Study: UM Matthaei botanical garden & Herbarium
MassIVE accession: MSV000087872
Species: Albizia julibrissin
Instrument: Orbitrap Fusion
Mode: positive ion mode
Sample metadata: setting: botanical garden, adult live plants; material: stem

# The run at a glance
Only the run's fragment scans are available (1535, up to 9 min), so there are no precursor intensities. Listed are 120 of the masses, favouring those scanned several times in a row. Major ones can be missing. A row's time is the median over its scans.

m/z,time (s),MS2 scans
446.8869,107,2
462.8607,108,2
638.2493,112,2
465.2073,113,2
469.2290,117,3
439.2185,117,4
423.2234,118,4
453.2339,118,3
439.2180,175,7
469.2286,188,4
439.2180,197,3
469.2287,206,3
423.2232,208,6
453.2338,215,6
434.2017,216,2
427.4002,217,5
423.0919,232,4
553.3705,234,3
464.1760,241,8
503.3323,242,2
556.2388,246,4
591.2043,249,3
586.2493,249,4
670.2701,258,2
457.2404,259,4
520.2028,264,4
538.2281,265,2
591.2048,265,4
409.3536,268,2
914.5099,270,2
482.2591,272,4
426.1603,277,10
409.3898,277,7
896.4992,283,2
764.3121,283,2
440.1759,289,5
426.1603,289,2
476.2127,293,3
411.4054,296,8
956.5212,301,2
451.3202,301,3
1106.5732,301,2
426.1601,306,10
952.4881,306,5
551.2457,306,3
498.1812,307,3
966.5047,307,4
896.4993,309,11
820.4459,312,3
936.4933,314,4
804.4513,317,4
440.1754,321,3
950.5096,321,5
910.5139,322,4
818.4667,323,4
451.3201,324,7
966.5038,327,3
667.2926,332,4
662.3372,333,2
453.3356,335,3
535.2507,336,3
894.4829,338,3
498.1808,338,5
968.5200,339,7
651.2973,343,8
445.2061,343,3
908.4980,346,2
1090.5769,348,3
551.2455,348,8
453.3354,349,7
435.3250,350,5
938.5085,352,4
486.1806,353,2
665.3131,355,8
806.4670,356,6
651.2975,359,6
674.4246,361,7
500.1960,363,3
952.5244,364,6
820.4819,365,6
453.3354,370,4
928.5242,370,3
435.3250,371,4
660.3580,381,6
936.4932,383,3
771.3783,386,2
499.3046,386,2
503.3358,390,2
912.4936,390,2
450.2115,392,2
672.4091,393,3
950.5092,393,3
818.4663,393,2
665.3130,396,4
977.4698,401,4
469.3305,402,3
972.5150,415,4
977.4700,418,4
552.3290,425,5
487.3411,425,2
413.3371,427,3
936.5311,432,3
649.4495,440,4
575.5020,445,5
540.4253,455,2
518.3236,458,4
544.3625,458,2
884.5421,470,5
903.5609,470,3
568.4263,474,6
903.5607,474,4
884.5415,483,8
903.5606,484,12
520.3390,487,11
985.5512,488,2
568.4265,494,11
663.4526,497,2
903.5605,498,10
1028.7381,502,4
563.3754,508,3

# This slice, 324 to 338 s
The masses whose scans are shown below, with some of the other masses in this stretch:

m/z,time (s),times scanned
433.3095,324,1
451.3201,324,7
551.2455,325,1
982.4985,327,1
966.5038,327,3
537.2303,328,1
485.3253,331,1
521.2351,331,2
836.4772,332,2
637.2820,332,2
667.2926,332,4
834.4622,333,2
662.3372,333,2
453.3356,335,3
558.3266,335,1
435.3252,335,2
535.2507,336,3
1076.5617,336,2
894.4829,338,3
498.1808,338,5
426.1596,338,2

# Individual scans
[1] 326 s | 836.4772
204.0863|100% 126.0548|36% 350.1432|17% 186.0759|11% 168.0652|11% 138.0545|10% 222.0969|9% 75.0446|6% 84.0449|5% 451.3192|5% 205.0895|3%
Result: Likely formula C44H69NO14 ([M+H]+, ion C44H70NO14+).
Peak assignments: 75.0446 C3H7O2+ | 84.0449 C4H6NO+ | 126.0548 C6H8NO2+ | 138.0545 C7H8NO2+ | 168.0652 C8H10NO3+ | 186.0759 C8H12NO4+ | 204.0863 C8H14NO5+ | 222.0969 C8H16NO6+ | 350.1432 C14H24NO9+ | 451.3192 C30H43O3+

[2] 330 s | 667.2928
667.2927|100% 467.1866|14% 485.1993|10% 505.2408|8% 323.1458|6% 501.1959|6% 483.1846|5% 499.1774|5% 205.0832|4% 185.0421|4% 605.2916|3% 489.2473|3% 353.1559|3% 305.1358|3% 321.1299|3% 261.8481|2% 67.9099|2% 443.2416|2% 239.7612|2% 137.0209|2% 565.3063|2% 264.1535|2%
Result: Likely formula C31H48O14 ([M+Na]+, ion C31H48NaO14+).
Peak assignments: 137.0209 C5H6NaO3+ | 185.0421 C6H10NaO5+ | 205.0832 C10H14NaO3+ | 305.1358 C15H22NaO5+ | 321.1299 C15H22NaO6+ | 323.1458 C15H24NaO6+ | 353.1559 C16H26NaO7+ | 467.1866 C21H32NaO10+ | 499.1774 C21H32NaO12+ loss of C10H16O2 | 505.2408 C25H38NaO9+ loss of C6H10O5 | 605.2916 C30H46NaO11+ loss of CH2O3 | 667.2927 C31H48NaO14+ precursor

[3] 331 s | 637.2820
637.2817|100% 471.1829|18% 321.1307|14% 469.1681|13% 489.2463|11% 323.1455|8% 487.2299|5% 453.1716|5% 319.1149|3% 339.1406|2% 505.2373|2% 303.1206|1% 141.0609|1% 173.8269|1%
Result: Likely formula C30H46O13 ([M+Na]+, ion C30H46NaO13+).
Peak assignments: 303.1206 C15H20NaO5+ | 319.1149 C15H20NaO6+ | 321.1307 C15H22NaO6+ | 323.1455 C15H24NaO6+ | 339.1406 C15H24NaO7+ | 453.1716 C20H30NaO10+ loss of C10H16O3 | 471.1829 C20H32NaO11+ loss of C10H14O2 | 637.2817 C30H46NaO13+ precursor

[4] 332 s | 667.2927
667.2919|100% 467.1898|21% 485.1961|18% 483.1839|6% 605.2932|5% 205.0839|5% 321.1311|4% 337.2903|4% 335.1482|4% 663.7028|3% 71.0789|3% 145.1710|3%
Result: Likely formula C31H48O14 ([M+Na]+, ion C31H48NaO14+).
Peak assignments: 205.0839 C10H14NaO3+ | 321.1311 C15H22NaO6+ | 335.1482 C18H23O6+ | 337.2903 C25H37+ | 605.2932 C30H46NaO11+ loss of CH2O3 | 667.2919 C31H48NaO14+ precursor

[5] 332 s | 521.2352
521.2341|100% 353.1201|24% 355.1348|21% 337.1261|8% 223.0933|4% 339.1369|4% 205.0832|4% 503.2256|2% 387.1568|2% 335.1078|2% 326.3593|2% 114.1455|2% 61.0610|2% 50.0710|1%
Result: Likely formula C25H38O10 ([M+Na]+, ion C25H38NaO10+).
Peak assignments: 205.0832 C10H14NaO3+ | 223.0933 C10H16NaO4+ | 353.1201 C15H22NaO8+ loss of C10H16O2 | 355.1348 C15H24NaO8+ loss of C10H14O2 | 503.2256 C25H36NaO9+ loss of H2O | 521.2341 C25H38NaO10+ precursor

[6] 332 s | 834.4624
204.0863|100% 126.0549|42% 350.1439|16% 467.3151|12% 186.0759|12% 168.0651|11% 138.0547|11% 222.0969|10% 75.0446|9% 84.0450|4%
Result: Ion formula probably C44H68NO14+.
Peak assignments: 75.0446 C3H7O2+ | 84.0450 C4H6NO+ | 126.0549 C6H8NO2+ | 138.0547 C7H8NO2+ | 168.0651 C8H10NO3+ | 186.0759 C8H12NO4+ | 204.0863 C8H14NO5+ | 222.0969 C8H16NO6+ | 350.1439 C14H24NO9+ | 467.3151 C30H43O4+

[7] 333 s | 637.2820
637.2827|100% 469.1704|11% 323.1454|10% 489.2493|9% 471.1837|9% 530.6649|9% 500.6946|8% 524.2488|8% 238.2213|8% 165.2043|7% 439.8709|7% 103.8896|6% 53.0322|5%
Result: Ion formula C30H46NaO13+; adduct and structure open. A better scan would help confirm this.

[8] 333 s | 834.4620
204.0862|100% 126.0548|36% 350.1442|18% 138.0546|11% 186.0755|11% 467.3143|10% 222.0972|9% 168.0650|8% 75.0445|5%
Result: Ion formula probably C44H68NO14+.
Peak assignments: 75.0445 C3H7O2+ | 126.0548 C6H8NO2+ | 138.0546 C7H8NO2+ | 168.0650 C8H10NO3+ | 186.0755 C8H12NO4+ | 204.0862 C8H14NO5+ | 222.0972 C8H16NO6+ | 350.1442 C14H24NO9+ | 467.3143 C30H43O4+

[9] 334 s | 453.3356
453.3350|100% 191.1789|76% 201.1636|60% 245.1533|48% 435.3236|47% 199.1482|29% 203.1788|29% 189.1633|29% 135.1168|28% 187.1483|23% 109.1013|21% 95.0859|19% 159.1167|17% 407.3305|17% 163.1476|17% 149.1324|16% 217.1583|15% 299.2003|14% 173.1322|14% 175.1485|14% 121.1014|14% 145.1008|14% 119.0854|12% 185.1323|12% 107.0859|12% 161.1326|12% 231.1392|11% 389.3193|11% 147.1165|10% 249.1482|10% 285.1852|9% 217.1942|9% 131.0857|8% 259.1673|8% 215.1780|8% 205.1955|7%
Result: Ion formula C30H45O3+; adduct and structure open.
Peak assignments: 95.0859 C7H11+ | 107.0859 C8H11+ | 109.1013 C8H13+ | 119.0854 C9H11+ | 121.1014 C9H13+ | 131.0857 C10H11+ | 135.1168 C10H15+ | 145.1008 C11H13+ | 147.1165 C11H15+ | 149.1324 C11H17+ | 159.1167 C12H15+ | 161.1326 C12H17+ | 163.1476 C12H19+ | 173.1322 C13H17+ | 175.1485 C13H19+ | 185.1323 C14H17+ | 187.1483 C14H19+ | 189.1633 C14H21+ | 191.1789 C14H23+ | 199.1482 C15H19+ | 201.1636 C15H21+ | 203.1788 C15H23+ | 205.1955 C15H25+ | 217.1583 C15H21O+ | 217.1942 C16H25+ | 245.1533 C16H21O2+ | 249.1482 C15H21O3+ | 285.1852 C19H25O2+ loss of C11H20O | 299.2003 C20H27O2+ loss of C10H18O | 389.3193 C29H41+ loss of CH2O2 + H2O | 407.3305 C29H43O+ loss of CH2O2 | 435.3236 C30H43O2+ loss of H2O | 453.3350 C30H45O3+ precursor

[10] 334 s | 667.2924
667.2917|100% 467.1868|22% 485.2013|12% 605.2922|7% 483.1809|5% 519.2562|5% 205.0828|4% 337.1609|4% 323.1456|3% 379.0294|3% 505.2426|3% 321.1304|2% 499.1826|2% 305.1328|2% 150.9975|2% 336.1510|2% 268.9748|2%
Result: Likely formula C31H48O14 ([M+Na]+, ion C31H48NaO14+).
Peak assignments: 205.0828 C10H14NaO3+ | 305.1328 C24H17+ | 321.1304 C15H22NaO6+ | 323.1456 C15H24NaO6+ | 337.1609 C16H26NaO6+ | 467.1868 C21H32NaO10+ | 483.1809 C21H32NaO11+ loss of C10H16O3 | 499.1826 C23H31O12+ loss of C8H17NaO2 | 605.2922 C30H46NaO11+ loss of CH2O3 | 667.2917 C31H48NaO14+ precursor

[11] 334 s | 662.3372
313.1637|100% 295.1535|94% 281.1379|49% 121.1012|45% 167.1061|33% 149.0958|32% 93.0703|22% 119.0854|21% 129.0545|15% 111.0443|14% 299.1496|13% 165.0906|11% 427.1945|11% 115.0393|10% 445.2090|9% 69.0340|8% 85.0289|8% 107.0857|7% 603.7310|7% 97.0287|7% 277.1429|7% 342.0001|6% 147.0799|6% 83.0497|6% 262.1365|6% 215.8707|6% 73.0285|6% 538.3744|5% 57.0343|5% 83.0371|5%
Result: Elutes with scan 2, and together they fit one molecule, C31H48O14, as [M+Na]+ there and [M+NH4]+ here. The ion is then C31H52NO14+.
Peak assignments: 57.0343 C3H5O+ | 69.0340 C4H5O+ | 73.0285 C3H5O2+ | 83.0497 C5H7O+ | 85.0289 C4H5O2+ | 93.0703 C7H9+ | 97.0287 C5H5O2+ | 107.0857 C8H11+ | 111.0443 C6H7O2+ | 115.0393 C5H7O3+ | 119.0854 C9H11+ | 121.1012 C9H13+ | 129.0545 C6H9O3+ | 147.0799 C10H11O+ | 149.0958 C10H13O+ | 165.0906 C10H13O2+ | 167.1061 C10H15O2+ | 277.1429 C16H21O4+ | 281.1379 C15H21O5+ | 295.1535 C16H23O5+ | 299.1496 C15H23O6+ | 313.1637 C16H25O6+ | 427.1945 C21H31O9+

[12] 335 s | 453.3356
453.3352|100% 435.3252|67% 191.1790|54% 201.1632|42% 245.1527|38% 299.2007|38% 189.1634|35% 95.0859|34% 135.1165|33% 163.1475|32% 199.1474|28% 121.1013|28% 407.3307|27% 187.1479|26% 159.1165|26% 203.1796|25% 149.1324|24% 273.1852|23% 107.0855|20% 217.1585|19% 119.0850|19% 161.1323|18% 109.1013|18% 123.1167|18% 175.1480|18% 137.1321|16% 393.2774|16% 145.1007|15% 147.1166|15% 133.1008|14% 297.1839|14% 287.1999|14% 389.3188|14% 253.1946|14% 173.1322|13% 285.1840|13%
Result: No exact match. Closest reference: Maslinic acid, CC1(C)CCC2(C(=O)O)CCC3(C)C(=CCC4C5(C)CC(O)C(O)C(C)(C)C5CCC43C)C2C1 ([M+H-H2O]+ 455.3520), shifted by -2.0157 (-H2). That gives C30H45O3+. The link is tentative.
Peak assignments: 95.0859 C7H11+ | 107.0855 C8H11+ | 109.1013 C8H13+ | 119.0850 C9H11+ | 121.1013 C9H13+ | 123.1167 C9H15+ | 133.1008 C10H13+ | 135.1165 C10H15+ | 145.1007 C11H13+ | 147.1166 C11H15+ | 149.1324 C11H17+ | 159.1165 C12H15+ | 161.1323 C12H17+ | 163.1475 C12H19+ | 173.1322 C13H17+ | 175.1480 C13H19+ | 187.1479 C14H19+ | 189.1634 C14H21+ | 191.1790 C14H23+ | 199.1474 C15H19+ | 201.1632 C15H21+ | 203.1796 C15H23+ | 253.1946 C19H25+ | 273.1852 C18H25O2+ loss of C12H20O | 285.1840 C19H25O2+ loss of C11H20O | 287.1999 C19H27O2+ loss of C11H18O | 299.2007 C20H27O2+ loss of C10H18O | 389.3188 C29H41+ loss of CH2O2 + H2O | 407.3307 C29H43O+ loss of CH2O2 | 435.3252 C30H43O2+ loss of H2O | 453.3352 C30H45O3+ precursor

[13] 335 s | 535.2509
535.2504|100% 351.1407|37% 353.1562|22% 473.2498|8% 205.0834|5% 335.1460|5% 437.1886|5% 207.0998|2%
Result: Likely formula C26H40O10 ([M+Na]+, ion C26H40NaO10+).
Peak assignments: 205.0834 C10H14NaO3+ | 207.0998 C10H16NaO3+ | 335.1460 C16H24NaO6+ | 351.1407 C16H24NaO7+ loss of C10H16O3 | 353.1562 C16H26NaO7+ loss of C10H14O3 | 473.2498 C25H38NaO7+ loss of CH2O3 | 535.2504 C26H40NaO10+ precursor

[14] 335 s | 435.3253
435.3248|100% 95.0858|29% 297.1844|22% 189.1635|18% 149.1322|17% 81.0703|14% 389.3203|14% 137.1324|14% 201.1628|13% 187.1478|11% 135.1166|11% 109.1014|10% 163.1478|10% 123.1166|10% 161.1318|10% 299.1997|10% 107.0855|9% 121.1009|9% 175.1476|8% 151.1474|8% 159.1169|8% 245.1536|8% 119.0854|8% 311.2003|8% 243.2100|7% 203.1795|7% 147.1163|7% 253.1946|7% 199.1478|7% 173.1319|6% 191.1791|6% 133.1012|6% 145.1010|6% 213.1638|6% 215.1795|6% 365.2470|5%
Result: Ion formula C30H43O2+; adduct and structure open. Likely class: Prenol lipids.
Peak assignments: 81.0703 C6H9+ | 95.0858 C7H11+ | 107.0855 C8H11+ | 109.1014 C8H13+ | 119.0854 C9H11+ | 121.1009 C9H13+ | 123.1166 C9H15+ | 133.1012 C10H13+ | 135.1166 C10H15+ | 137.1324 C10H17+ | 145.1010 C11H13+ | 147.1163 C11H15+ | 149.1322 C11H17+ | 151.1474 C11H19+ | 159.1169 C12H15+ | 161.1318 C12H17+ | 163.1478 C12H19+ | 173.1319 C13H17+ | 175.1476 C13H19+ | 187.1478 C14H19+ | 189.1635 C14H21+ | 191.1791 C14H23+ | 199.1478 C15H19+ | 201.1628 C15H21+ | 203.1795 C15H23+ | 213.1638 C16H21+ | 215.1795 C16H23+ | 243.2100 C18H27+ loss of C12H16O2 | 245.1536 C16H21O2+ loss of C14H22 | 253.1946 C19H25+ loss of C11H18O2 | 297.1844 C20H25O2+ loss of C10H18 | 299.1997 C20H27O2+ loss of C10H16 | 311.2003 C21H27O2+ loss of C9H16 | 365.2470 C25H33O2+ loss of C5H10 | 389.3203 C29H41+ loss of CH2O2 | 435.3248 C30H43O2+ precursor

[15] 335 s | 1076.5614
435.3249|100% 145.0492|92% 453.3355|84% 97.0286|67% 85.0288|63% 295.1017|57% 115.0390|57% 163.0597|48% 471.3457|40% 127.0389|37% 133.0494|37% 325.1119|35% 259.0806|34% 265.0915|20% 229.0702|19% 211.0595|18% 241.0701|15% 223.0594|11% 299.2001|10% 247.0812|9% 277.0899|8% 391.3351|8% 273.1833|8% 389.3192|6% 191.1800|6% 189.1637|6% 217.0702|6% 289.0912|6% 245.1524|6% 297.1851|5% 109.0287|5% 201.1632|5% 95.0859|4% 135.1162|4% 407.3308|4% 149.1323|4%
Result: [M+NH4]+ of C52H82O22; a weak lead is CC12CCC3(COC1=O)C(O)CC1(C)C(=CCC4C5(C)CCC(OC6OCC(OC7OC(CO)C(O)C(O)C7OC7OCC(O)C(O)C7O)C(O)C6OC6OC(CO)C(O)C(O)C6O)C(C)(C)C5CCC41C)C3C2 or something close to it. Likely class: Prenol lipids.
Peak assignments: 85.0288 C4H5O2+ | 95.0859 C7H11+ | 97.0286 C5H5O2+ | 109.0287 C6H5O2+ | 115.0390 C5H7O3+ | 127.0389 C6H7O3+ | 133.0494 C5H9O4+ | 135.1162 C10H15+ | 145.0492 C6H9O4+ | 163.0597 C6H11O5+ | 189.1637 C14H21+ | 191.1800 C14H23+ | 201.1632 C15H21+ | 211.0595 C10H11O5+ | 217.0702 C9H13O6+ | 223.0594 C11H11O5+ | 229.0702 C10H13O6+ | 241.0701 C11H13O6+ | 245.1524 C16H21O2+ | 247.0812 C10H15O7+ | 259.0806 C11H15O7+ | 265.0915 C10H17O8+ | 273.1833 C18H25O2+ | 289.0912 C12H17O8+ | 295.1017 C11H19O9+ | 297.1851 C20H25O2+ | 299.2001 C20H27O2+ | 325.1119 C12H21O10+ | 389.3192 C29H41+ | 391.3351 C29H43+ | 435.3249 C30H43O2+ | 453.3355 C30H45O3+ | 471.3457 C30H47O4+

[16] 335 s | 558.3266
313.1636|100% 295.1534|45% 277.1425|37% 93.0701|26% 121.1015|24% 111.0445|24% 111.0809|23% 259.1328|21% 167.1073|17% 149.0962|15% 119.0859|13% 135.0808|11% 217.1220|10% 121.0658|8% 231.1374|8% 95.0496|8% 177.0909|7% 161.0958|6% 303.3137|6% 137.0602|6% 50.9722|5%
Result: Candidate ion formulas, none certain: C28H48NO10+ 0.75. Assuming C28H48NO10+: fragments: 313.1636 C16H25O6+, 295.1534 C16H23O5+, 277.1425 C16H21O4+, 259.1328 C16H19O3+, 231.1374 C15H19O2+, 217.1220 C14H17O2+, 177.0909 C11H13O2+, 167.1073 C10H15O2+, 161.0958 C11H13O+, 149.0962 C10H13O+, 137.0602 C8H9O2+, 135.0808 C9H11O+, 121.1015 C9H13+, 119.0859 C9H11+, 111.0809 C7H11O+, 111.0445 C6H7O2+, 95.0496 C6H7O+, 93.0701 C7H9+. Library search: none.

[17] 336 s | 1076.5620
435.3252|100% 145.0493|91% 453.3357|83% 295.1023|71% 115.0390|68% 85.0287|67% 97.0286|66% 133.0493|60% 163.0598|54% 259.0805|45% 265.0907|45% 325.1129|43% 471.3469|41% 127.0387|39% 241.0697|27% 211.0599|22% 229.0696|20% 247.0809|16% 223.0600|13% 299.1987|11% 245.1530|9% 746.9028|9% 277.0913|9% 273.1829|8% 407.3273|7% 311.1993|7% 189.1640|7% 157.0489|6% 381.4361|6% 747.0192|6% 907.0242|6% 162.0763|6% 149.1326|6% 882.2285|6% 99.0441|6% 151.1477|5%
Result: [M+NH4]+ of C52H82O22; a weak lead is CC12CCC3(COC1=O)C(O)CC1(C)C(=CCC4C5(C)CCC(OC6OCC(OC7OC(CO)C(O)C(O)C7OC7OCC(O)C(O)C7O)C(O)C6OC6OC(CO)C(O)C(O)C6O)C(C)(C)C5CCC41C)C3C2 or something close to it. Likely class: Prenol lipids.
Peak assignments: 85.0287 C4H5O2+ | 97.0286 C5H5O2+ | 99.0441 C5H7O2+ | 115.0390 C5H7O3+ | 127.0387 C6H7O3+ | 133.0493 C5H9O4+ | 145.0493 C6H9O4+ | 149.1326 C11H17+ | 151.1477 C11H19+ | 157.0489 C7H9O4+ | 162.0763 C6H12NO4+ | 163.0598 C6H11O5+ | 189.1640 C14H21+ | 211.0599 C10H11O5+ | 223.0600 C11H11O5+ | 229.0696 C10H13O6+ | 241.0697 C11H13O6+ | 245.1530 C16H21O2+ | 247.0809 C10H15O7+ | 259.0805 C11H15O7+ | 265.0907 C10H17O8+ | 277.0913 C11H17O8+ | 295.1023 C11H19O9+ | 299.1987 C20H27O2+ | 311.1993 C21H27O2+ | 325.1129 C12H21O10+ | 435.3252 C30H43O2+ | 453.3357 C30H45O3+ | 471.3469 C30H47O4+

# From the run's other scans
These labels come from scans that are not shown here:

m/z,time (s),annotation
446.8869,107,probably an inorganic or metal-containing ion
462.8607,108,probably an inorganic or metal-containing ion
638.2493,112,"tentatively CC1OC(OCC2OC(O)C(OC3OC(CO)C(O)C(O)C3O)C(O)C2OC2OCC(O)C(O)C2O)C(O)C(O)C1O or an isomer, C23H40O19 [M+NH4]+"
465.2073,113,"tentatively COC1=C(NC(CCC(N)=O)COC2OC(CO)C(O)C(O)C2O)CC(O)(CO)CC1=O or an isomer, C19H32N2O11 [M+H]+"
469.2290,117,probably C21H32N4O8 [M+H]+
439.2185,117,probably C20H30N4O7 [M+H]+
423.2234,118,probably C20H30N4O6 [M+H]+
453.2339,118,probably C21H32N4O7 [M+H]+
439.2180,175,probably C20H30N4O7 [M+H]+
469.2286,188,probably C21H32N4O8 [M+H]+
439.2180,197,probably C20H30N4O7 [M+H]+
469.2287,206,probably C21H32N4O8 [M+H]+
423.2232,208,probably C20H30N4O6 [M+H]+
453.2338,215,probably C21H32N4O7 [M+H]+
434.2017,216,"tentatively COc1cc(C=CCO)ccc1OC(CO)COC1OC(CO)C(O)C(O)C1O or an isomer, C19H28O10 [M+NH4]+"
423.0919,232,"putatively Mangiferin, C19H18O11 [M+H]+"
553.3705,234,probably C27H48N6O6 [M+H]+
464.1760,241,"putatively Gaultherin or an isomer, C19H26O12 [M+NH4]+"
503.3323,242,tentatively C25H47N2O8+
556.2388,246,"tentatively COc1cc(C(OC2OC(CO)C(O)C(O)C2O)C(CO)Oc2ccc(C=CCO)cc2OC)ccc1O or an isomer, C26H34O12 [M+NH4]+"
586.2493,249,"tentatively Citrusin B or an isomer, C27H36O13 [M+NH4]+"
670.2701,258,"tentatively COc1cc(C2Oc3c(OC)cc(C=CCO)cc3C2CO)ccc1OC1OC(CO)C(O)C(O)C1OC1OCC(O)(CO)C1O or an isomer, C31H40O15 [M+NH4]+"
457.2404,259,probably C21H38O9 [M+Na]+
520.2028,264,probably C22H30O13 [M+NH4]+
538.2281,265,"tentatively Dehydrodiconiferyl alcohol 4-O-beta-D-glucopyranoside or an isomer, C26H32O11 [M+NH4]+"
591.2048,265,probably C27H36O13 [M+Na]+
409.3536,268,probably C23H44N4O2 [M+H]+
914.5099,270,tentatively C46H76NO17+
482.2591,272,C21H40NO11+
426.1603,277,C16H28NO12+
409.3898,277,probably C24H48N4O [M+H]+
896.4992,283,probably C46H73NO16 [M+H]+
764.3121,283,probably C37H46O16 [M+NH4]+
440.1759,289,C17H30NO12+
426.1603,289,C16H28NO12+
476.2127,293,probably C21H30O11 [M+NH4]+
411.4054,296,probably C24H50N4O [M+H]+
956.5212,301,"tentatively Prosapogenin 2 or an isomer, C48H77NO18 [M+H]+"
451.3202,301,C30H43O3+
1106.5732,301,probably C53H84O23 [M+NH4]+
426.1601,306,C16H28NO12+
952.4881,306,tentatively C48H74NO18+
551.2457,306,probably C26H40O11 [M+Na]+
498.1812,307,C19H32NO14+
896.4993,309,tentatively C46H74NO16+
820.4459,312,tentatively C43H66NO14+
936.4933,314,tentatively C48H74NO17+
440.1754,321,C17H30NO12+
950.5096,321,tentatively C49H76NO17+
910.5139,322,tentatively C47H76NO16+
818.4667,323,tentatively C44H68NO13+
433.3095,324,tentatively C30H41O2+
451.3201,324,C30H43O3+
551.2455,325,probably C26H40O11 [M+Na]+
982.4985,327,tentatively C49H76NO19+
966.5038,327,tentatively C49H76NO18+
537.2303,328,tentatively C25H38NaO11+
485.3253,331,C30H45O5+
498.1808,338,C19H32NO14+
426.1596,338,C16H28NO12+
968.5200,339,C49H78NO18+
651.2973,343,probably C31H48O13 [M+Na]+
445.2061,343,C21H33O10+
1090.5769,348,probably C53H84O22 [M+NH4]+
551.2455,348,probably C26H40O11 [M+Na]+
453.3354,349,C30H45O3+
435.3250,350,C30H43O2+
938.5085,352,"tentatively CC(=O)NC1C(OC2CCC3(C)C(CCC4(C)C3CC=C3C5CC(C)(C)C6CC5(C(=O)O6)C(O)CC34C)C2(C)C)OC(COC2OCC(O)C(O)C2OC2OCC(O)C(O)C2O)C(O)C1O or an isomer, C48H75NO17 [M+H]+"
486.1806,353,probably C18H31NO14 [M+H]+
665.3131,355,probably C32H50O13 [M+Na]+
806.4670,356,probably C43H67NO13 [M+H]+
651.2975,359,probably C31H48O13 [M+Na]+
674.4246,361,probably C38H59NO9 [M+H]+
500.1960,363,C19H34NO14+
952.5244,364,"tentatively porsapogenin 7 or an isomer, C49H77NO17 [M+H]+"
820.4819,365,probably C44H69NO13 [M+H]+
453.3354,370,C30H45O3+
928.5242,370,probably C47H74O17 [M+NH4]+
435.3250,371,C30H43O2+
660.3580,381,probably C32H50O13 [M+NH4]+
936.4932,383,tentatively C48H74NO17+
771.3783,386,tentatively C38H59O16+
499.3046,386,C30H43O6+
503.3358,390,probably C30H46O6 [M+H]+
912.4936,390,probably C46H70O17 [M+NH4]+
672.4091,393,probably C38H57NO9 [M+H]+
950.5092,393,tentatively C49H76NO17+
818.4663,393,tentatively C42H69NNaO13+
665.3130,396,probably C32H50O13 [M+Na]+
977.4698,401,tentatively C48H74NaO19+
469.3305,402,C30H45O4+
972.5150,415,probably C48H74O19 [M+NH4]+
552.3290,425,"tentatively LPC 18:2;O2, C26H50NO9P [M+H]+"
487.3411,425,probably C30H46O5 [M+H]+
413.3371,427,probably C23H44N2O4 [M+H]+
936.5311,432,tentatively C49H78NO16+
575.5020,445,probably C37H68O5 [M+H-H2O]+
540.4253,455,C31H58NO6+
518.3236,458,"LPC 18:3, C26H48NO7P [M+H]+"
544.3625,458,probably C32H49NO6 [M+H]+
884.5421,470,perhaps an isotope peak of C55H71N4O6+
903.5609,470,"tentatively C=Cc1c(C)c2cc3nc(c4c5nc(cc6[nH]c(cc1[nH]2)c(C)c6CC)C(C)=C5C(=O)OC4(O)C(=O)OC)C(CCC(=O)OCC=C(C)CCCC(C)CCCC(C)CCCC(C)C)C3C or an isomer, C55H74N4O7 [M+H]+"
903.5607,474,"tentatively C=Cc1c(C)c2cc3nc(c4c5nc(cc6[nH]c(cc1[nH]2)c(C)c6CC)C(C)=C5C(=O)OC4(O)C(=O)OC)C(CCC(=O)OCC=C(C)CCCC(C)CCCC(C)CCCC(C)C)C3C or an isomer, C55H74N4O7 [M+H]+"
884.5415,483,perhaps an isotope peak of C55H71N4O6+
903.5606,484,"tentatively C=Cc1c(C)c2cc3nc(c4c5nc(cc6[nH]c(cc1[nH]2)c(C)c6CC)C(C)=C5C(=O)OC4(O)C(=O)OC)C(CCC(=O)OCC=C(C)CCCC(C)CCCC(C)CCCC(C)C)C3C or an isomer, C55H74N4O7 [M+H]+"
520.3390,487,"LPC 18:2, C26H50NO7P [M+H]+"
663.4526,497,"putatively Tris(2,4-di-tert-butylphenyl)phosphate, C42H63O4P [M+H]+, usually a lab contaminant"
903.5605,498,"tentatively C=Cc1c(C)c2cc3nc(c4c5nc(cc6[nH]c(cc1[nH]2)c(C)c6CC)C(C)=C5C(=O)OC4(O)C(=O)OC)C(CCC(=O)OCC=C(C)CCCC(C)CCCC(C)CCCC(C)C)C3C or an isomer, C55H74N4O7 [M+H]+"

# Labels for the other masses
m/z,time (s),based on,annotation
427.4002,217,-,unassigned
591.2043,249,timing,probably [M+Na]+ of the molecule that gives 586.2493 (tentatively Citrusin B or an isomer)
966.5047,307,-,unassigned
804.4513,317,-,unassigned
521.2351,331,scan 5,probably C25H38O10 [M+Na]+
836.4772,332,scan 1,probably C44H69NO14 [M+H]+
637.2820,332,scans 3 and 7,probably C30H46O13 [M+Na]+
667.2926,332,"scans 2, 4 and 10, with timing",probably [M+Na]+ of the molecule that gives 662.3372 (C31H48O14)
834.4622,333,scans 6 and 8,tentatively C44H68NO14+
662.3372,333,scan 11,probably C31H48O14 [M+NH4]+
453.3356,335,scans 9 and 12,C30H45O3+
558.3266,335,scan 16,unassigned
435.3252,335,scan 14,C30H43O2+
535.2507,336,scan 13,probably C26H40O10 [M+Na]+
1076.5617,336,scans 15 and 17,"tentatively CC12CCC3(COC1=O)C(O)CC1(C)C(=CCC4C5(C)CCC(OC6OCC(OC7OC(CO)C(O)C(O)C7OC7OCC(O)C(O)C7O)C(O)C6OC6OC(CO)C(O)C(O)C6O)C(C)(C)C5CCC41C)C3C2 or an isomer, C52H82O22 [M+NH4]+"
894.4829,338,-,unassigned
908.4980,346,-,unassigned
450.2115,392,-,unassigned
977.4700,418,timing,probably [M+Na]+ of the molecule that gives 972.5150 (C48H74O19)
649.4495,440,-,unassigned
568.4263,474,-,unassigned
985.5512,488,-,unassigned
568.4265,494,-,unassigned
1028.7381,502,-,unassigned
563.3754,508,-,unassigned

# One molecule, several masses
- At 249 s, 2 masses probably come from one molecule, tentatively Citrusin B or an isomer (C27H36O13): 586.2493 [M+NH4]+ and 591.2043 [M+Na]+.
- At 333 s, 2 masses probably come from one molecule, C31H48O14: 662.3372 [M+NH4]+ and 667.2926 [M+Na]+.
- At 415 s, 2 masses probably come from one molecule, C48H74O19: 972.5150 [M+NH4]+ and 977.4700 [M+Na]+.